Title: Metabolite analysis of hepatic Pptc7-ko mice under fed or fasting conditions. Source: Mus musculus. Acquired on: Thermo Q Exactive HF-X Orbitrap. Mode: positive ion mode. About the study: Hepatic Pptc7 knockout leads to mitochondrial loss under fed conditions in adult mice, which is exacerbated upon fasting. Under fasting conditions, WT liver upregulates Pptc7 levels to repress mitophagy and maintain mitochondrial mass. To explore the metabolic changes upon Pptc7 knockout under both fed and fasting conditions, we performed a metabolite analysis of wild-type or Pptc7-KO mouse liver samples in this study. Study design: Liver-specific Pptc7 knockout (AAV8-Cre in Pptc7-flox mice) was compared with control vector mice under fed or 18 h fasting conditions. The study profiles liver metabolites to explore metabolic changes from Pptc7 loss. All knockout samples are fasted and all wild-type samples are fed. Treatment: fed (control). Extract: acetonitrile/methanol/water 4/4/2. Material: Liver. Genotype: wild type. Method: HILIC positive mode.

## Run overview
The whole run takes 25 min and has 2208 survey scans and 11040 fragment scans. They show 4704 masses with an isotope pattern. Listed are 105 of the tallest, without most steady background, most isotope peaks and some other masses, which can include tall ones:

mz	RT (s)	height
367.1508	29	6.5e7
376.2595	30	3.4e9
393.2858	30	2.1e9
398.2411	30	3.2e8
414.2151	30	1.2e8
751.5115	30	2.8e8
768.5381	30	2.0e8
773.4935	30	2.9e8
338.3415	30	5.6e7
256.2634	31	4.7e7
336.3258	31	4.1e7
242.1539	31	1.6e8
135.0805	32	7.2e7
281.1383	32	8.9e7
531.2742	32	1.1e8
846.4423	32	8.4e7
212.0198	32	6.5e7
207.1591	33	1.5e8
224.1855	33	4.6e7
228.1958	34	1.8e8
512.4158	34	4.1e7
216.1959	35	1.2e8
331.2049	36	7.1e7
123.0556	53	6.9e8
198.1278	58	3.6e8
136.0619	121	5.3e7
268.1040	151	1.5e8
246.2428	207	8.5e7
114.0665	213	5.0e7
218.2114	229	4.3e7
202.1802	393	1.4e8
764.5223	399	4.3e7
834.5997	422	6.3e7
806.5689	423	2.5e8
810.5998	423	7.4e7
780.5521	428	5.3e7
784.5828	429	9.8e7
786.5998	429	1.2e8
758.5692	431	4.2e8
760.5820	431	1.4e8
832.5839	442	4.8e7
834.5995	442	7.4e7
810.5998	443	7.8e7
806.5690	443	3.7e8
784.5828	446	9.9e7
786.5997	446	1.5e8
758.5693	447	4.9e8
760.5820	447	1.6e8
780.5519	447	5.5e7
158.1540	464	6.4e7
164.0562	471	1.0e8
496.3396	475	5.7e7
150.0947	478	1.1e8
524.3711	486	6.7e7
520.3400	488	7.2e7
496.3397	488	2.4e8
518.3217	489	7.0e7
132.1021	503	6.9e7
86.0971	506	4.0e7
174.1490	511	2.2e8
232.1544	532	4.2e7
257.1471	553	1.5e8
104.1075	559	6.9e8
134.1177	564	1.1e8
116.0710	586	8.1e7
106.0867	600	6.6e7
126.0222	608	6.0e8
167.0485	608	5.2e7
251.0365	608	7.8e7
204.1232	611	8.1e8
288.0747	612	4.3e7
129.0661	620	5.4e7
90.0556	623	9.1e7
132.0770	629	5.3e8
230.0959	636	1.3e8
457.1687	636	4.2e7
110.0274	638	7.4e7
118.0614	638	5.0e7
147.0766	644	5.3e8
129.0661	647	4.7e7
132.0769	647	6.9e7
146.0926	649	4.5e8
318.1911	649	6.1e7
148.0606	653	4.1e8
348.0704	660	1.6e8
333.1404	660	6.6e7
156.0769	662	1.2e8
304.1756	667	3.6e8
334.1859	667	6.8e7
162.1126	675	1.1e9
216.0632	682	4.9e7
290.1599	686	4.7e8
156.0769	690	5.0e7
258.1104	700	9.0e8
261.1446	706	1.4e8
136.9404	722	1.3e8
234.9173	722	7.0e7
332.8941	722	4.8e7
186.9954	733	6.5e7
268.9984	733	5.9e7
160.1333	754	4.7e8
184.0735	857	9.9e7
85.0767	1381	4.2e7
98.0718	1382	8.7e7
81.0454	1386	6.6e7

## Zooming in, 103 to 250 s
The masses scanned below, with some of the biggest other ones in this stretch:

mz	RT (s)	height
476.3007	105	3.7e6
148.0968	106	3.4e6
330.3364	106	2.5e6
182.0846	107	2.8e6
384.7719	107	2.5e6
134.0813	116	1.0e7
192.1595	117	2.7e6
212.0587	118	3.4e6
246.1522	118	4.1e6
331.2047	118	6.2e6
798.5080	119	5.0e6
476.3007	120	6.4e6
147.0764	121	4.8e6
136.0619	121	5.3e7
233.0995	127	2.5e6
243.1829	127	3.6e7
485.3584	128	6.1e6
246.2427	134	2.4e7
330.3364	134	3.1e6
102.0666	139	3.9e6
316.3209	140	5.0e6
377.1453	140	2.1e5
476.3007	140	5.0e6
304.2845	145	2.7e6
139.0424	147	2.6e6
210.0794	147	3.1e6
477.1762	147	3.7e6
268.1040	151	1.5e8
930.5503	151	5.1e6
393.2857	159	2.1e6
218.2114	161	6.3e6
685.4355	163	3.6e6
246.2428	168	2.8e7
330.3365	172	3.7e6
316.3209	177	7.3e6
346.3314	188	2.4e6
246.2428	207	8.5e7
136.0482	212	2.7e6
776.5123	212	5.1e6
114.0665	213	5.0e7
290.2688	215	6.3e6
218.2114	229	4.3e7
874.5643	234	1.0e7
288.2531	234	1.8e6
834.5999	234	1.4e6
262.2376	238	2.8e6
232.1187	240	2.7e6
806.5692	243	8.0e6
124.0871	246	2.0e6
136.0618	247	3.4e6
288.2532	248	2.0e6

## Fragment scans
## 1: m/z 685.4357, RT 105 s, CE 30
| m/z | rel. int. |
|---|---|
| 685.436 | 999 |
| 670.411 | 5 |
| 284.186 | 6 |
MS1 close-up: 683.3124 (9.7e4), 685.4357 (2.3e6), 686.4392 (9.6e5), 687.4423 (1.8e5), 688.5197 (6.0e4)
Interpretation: Composition C42H63NaO4P+; not identified further. Another ion of the same compound would help confirm this.

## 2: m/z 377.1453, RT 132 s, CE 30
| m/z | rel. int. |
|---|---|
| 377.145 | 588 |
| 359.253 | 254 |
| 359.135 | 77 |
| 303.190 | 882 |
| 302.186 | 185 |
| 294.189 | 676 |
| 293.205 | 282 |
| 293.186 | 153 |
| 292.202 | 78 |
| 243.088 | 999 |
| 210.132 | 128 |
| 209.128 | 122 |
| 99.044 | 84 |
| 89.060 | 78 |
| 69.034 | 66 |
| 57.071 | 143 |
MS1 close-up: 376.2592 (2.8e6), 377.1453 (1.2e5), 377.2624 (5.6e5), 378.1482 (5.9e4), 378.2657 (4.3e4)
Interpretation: By mass alone: 99.044 C5H7O2+, 89.060 C4H9O2+, 69.034 C4H5O+. Formula: undetermined. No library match. The spectrum may be mixed.

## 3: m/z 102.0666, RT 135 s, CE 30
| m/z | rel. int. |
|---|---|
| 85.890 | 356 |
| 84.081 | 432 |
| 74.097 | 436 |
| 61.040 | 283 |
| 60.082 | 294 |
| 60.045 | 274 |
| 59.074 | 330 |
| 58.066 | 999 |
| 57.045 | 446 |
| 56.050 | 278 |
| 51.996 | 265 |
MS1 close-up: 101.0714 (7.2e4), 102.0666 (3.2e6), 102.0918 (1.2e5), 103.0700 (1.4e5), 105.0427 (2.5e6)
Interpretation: Tentative composition C3H8N3O+. The call may need more than this one scan.

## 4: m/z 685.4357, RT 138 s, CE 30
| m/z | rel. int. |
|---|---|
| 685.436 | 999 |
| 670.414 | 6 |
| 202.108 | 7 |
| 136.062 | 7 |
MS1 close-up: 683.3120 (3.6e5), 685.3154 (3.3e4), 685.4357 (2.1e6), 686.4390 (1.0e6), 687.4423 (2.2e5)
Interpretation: Composition C42H63NaO4P+; not identified further. Another ion of the same compound would help confirm this.

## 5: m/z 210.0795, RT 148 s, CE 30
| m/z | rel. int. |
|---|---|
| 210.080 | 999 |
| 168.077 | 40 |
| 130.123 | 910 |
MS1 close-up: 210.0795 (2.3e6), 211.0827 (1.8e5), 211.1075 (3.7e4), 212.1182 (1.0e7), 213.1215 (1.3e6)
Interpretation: C7H16NO4S+; most likely C7H15NO4S as [M+H]+. No structure assigned. Estimated probability 0.77.
Fragment ions:
130.123 C7H16NO+ (loss of SO3)
210.080 C7H16NO4S+ precursor

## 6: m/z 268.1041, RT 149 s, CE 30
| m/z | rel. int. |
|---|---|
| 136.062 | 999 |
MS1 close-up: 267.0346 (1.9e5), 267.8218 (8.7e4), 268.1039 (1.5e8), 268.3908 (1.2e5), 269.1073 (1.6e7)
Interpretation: Composition C10H14N5O4+; not identified further. This scan alone may not settle the call. Estimated probability 0.97.
Fragment ions:
136.062 C5H6N5+
Chance of each structure for C10H13N5O4 [M+H]+:
0.10 2-(hydroxymethyl)-5-(2-imino-1H-purin-9-yl)oxolane-3,4-diol, N=c1nc2c(c[nH]1)ncn2C1OC(CO)C(O)C1O
0.07 Adenosine, Nc1ncnc2c1ncn2C1OC(CO)C(O)C1O
0.06 2-(6-aminopurin-9-yl)-5-methoxyoxolane-3,4-diol, COC1OC(n2cnc3c(N)ncnc32)C(O)C1O
0.77 not listed

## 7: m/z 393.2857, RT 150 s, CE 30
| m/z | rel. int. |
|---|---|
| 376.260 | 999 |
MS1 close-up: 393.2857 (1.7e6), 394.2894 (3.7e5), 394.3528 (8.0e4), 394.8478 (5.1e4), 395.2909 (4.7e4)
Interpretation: Tentative composition C21H37N4O3+. Estimated probability 0.68.
Fragment ions:
376.260 C21H34N3O3+ (loss of NH3)
Chance of each structure for C21H33N3O3 [M+NH4]+:
0.50 CC(C)(C)C(=O)Nc1cc(NC(=O)C(C)(C)C)cc(NC(=O)C(C)(C)C)c1
0.50 not listed

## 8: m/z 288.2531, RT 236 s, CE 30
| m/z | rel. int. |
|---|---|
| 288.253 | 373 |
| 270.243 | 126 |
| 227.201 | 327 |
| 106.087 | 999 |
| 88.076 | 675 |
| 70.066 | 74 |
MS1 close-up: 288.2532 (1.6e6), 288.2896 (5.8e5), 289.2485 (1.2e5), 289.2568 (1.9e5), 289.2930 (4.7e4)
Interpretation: [M+H]+ of Lauryl diethanolamide (C16H33NO3); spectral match. CCCCCCCCCCCC(=O)N(CCO)CCO Chain isomers are possible. (Lipids and lipid-like molecules > Fatty Acyls).
Fragment ions:
70.066 C4H8N+
88.076 C4H10NO+
106.087 C4H12NO2+
227.201 C14H27O2+ (loss of C2H7NO)
270.243 C16H32NO2+ (loss of H2O)
288.253 C16H34NO3+ precursor

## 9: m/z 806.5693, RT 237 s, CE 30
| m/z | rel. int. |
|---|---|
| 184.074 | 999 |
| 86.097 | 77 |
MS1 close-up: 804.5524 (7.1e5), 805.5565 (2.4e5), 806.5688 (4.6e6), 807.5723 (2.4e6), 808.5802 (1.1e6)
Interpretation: [M+H]+ of PC 38:6, C46H80NO8P. Estimated probability 0.98.
Fragment ions:
86.097 C5H12N+
184.074 C5H15NO4P+

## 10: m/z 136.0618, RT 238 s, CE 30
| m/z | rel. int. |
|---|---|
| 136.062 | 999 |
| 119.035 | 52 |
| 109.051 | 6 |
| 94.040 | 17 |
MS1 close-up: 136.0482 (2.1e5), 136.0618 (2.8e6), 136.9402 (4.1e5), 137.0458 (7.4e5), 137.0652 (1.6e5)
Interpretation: Composition C5H6N5+; not identified further. Estimated probability 1.00.
Fragment ions:
94.040 C4H4N3+ (loss of CH2N2)
109.051 C4H5N4+ (loss of HCN)
119.035 C5H3N4+ (loss of NH3)
136.062 C5H6N5+ precursor

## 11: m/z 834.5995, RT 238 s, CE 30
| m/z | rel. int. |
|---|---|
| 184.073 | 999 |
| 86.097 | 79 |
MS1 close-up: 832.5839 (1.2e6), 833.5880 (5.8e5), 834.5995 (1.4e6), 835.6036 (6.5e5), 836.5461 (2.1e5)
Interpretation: phosphatidylcholine; PC 40:6; C48H84NO8P; [M+H]+.
Fragment ions:
86.097 C5H12N+
184.073 C5H15NO4P+

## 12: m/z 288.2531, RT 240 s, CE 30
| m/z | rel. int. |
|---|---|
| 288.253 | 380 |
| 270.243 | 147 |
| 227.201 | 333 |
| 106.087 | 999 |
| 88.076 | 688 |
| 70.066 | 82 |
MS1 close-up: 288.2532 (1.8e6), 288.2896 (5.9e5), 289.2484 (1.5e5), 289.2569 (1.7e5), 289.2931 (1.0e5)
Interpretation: Lauryl diethanolamide, C16H33NO3, [M+H]+, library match (level 2). SMILES CCCCCCCCCCCC(=O)N(CCO)CCO Chain isomers are possible. Class: Fatty Acyls.
Fragment ions:
70.066 C4H8N+
88.076 C4H10NO+
106.087 C4H12NO2+
227.201 C14H27O2+ (loss of C2H7NO)
270.243 C16H32NO2+ (loss of H2O)
288.253 C16H34NO3+ precursor

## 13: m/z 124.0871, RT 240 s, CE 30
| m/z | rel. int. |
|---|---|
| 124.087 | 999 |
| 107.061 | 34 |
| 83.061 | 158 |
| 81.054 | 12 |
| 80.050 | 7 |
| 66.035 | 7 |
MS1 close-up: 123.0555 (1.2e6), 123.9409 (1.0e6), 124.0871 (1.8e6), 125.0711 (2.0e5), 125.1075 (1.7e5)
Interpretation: Composition C6H10N3+; not identified further. Estimated probability 0.99.
Fragment ions:
66.035 C4H4N+ (loss of C2H6N2)
80.050 C5H6N+ (loss of CH4N2)
83.061 C4H7N2+ (loss of C2H3N)
107.061 C6H7N2+ (loss of NH3)
124.087 C6H10N3+ precursor

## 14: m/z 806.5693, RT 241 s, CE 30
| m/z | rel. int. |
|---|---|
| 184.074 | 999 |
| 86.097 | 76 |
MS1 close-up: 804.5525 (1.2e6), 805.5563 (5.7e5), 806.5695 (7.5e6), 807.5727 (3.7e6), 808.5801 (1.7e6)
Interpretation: [M+H]+ of PC 38:6, C46H80NO8P. Estimated probability 0.98.
Fragment ions:
86.097 C5H12N+
184.074 C5H15NO4P+

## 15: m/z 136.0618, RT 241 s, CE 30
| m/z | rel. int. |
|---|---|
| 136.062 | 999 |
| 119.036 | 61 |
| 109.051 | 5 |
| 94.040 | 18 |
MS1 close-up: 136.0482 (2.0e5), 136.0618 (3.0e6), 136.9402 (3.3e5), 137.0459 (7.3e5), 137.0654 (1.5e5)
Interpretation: Composition C5H6N5+; not identified further. May be an in-source fragment. Estimated probability 1.00.
Fragment ions:
94.040 C4H4N3+ (loss of CH2N2)
109.051 C4H5N4+ (loss of HCN)
119.036 C5H3N4+ (loss of NH3)
136.062 C5H6N5+ precursor

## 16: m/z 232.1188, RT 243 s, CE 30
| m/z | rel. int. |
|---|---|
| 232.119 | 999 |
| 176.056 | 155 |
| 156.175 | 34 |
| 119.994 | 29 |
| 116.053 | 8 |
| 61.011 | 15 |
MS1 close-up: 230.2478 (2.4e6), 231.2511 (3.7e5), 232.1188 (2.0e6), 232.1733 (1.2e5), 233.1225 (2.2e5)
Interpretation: Tentative composition C11H22NS2+. Estimated probability 0.82.
Fragment ions:
61.011 C2H5S+
116.053 C5H10NS+
119.994 C3H6NS2+
156.175 C10H22N+ (loss of CS2)
176.056 C7H14NS2+ (loss of C4H8)
232.119 C11H22NS2+ precursor
Chance of each structure for C11H21NS2 [M+H]+:
0.16 N,N-dibutyl-1,3-dithiol-4-amine, CCCCN(CCCC)C1=CSCS1
0.15 3-octyl-1,3-thiazolidine-2-thione, CCCCCCCCN1CCSC1=S
0.69 not listed

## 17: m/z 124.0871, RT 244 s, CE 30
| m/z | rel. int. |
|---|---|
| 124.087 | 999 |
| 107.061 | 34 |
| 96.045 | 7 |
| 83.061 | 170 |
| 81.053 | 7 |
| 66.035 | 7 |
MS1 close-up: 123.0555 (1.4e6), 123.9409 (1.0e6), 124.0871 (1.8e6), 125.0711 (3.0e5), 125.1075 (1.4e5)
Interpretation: Composition C6H10N3+; not identified further. Estimated probability 1.00. Class: Diazines.
Fragment ions:
66.035 C4H4N+ (loss of C2H6N2)
83.061 C4H7N2+ (loss of C2H3N)
107.061 C6H7N2+ (loss of NH3)
124.087 C6H10N3+ precursor

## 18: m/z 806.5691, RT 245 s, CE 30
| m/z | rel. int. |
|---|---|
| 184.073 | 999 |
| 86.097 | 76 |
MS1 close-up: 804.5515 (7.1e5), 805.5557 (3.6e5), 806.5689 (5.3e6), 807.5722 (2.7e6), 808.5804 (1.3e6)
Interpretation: [M+H]+ of PC 38:6, C46H80NO8P. Estimated probability 0.98.
Fragment ions:
86.097 C5H12N+
184.073 C5H15NO4P+

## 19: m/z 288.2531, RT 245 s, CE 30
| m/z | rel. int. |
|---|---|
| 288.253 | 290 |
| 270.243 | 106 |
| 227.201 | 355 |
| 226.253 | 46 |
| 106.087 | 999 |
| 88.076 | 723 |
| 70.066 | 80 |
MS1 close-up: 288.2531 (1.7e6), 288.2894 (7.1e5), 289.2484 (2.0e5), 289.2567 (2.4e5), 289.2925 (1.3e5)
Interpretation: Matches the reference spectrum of Lauryl diethanolamide. Formula C16H33NO3, ion [M+H]+, structure CCCCCCCCCCCC(=O)N(CCO)CCO. Chain, branch and double-bond positions are not determined. (Lipids and lipid-like molecules > Fatty Acyls).
Fragment ions:
70.066 C4H8N+
88.076 C4H10NO+
106.087 C4H12NO2+
227.201 C14H27O2+ (loss of C2H7NO)
270.243 C16H32NO2+ (loss of H2O)
288.253 C16H34NO3+ precursor

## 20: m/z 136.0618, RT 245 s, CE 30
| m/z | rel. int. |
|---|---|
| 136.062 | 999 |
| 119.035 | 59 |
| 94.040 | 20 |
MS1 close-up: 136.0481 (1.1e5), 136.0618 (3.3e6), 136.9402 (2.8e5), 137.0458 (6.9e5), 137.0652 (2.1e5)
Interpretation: Composition C5H6N5+; not identified further. May be an in-source fragment. Estimated probability 1.00.
Fragment ions:
94.040 C4H4N3+ (loss of CH2N2)
119.035 C5H3N4+ (loss of NH3)
136.062 C5H6N5+ precursor

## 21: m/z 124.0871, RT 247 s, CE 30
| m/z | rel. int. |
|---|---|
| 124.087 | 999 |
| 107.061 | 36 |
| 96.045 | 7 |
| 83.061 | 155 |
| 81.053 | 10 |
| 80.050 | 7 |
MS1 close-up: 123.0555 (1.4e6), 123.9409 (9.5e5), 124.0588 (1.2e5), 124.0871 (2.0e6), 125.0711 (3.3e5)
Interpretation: Composition C6H10N3+; not identified further. Estimated probability 0.99.
Fragment ions:
80.050 C5H6N+ (loss of CH4N2)
83.061 C4H7N2+ (loss of C2H3N)
107.061 C6H7N2+ (loss of NH3)
124.087 C6H10N3+ precursor

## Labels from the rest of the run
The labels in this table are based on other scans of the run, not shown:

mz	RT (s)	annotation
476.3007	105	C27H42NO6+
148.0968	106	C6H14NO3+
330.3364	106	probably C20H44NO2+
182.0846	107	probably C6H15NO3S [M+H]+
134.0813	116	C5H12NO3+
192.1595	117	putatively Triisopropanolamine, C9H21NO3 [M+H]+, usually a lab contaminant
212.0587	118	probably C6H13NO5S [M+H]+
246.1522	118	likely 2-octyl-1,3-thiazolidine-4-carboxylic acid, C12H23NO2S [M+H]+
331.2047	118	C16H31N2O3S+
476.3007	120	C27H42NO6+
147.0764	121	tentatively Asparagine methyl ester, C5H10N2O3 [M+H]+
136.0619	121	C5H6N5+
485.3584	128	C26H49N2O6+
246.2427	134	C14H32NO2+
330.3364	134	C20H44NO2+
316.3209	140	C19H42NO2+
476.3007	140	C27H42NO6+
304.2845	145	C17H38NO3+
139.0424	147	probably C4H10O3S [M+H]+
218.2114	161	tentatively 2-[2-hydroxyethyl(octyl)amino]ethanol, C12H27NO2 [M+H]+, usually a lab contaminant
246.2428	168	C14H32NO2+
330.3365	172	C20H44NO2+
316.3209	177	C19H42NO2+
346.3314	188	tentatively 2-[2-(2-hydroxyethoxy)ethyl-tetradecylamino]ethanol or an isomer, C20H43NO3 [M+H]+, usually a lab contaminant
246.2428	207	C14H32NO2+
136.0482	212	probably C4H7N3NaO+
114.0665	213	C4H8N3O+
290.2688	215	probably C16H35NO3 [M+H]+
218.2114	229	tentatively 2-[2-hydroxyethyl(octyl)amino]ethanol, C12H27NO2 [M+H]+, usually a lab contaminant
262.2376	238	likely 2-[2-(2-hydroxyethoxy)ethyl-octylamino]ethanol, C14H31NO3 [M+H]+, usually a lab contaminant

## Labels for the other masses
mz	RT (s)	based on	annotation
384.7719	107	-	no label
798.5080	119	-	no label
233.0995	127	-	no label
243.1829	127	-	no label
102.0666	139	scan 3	tentatively C3H8N3O+
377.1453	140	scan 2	no label
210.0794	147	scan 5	probably C7H15NO4S [M+H]+
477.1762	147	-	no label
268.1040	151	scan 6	probably C10H14N5O4+
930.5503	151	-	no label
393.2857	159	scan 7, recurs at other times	tentatively C21H37N4O3+ (perhaps background, or a peak's tail)
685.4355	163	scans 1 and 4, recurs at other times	probably C42H63NaO4P+ (perhaps background, or a peak's tail)
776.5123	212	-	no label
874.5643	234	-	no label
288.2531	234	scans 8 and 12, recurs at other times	putatively Lauryl diethanolamide or an isomer, C16H33NO3 [M+H]+, usually a lab contaminant (perhaps background, or a peak's tail)
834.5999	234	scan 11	PC 40:6, C48H84NO8P [M+H]+
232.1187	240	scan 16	tentatively C11H22NS2+
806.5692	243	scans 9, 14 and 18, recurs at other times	PC 38:6, C46H80NO8P [M+H]+ (perhaps background, or a peak's tail)
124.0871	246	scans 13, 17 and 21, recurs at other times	C6H10N3+ (perhaps background, or a peak's tail)
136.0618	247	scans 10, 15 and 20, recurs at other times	C5H6N5+ (perhaps background, or a peak's tail)
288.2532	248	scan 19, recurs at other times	putatively Lauryl diethanolamide or an isomer, C16H33NO3 [M+H]+, usually a lab contaminant (perhaps background, or a peak's tail)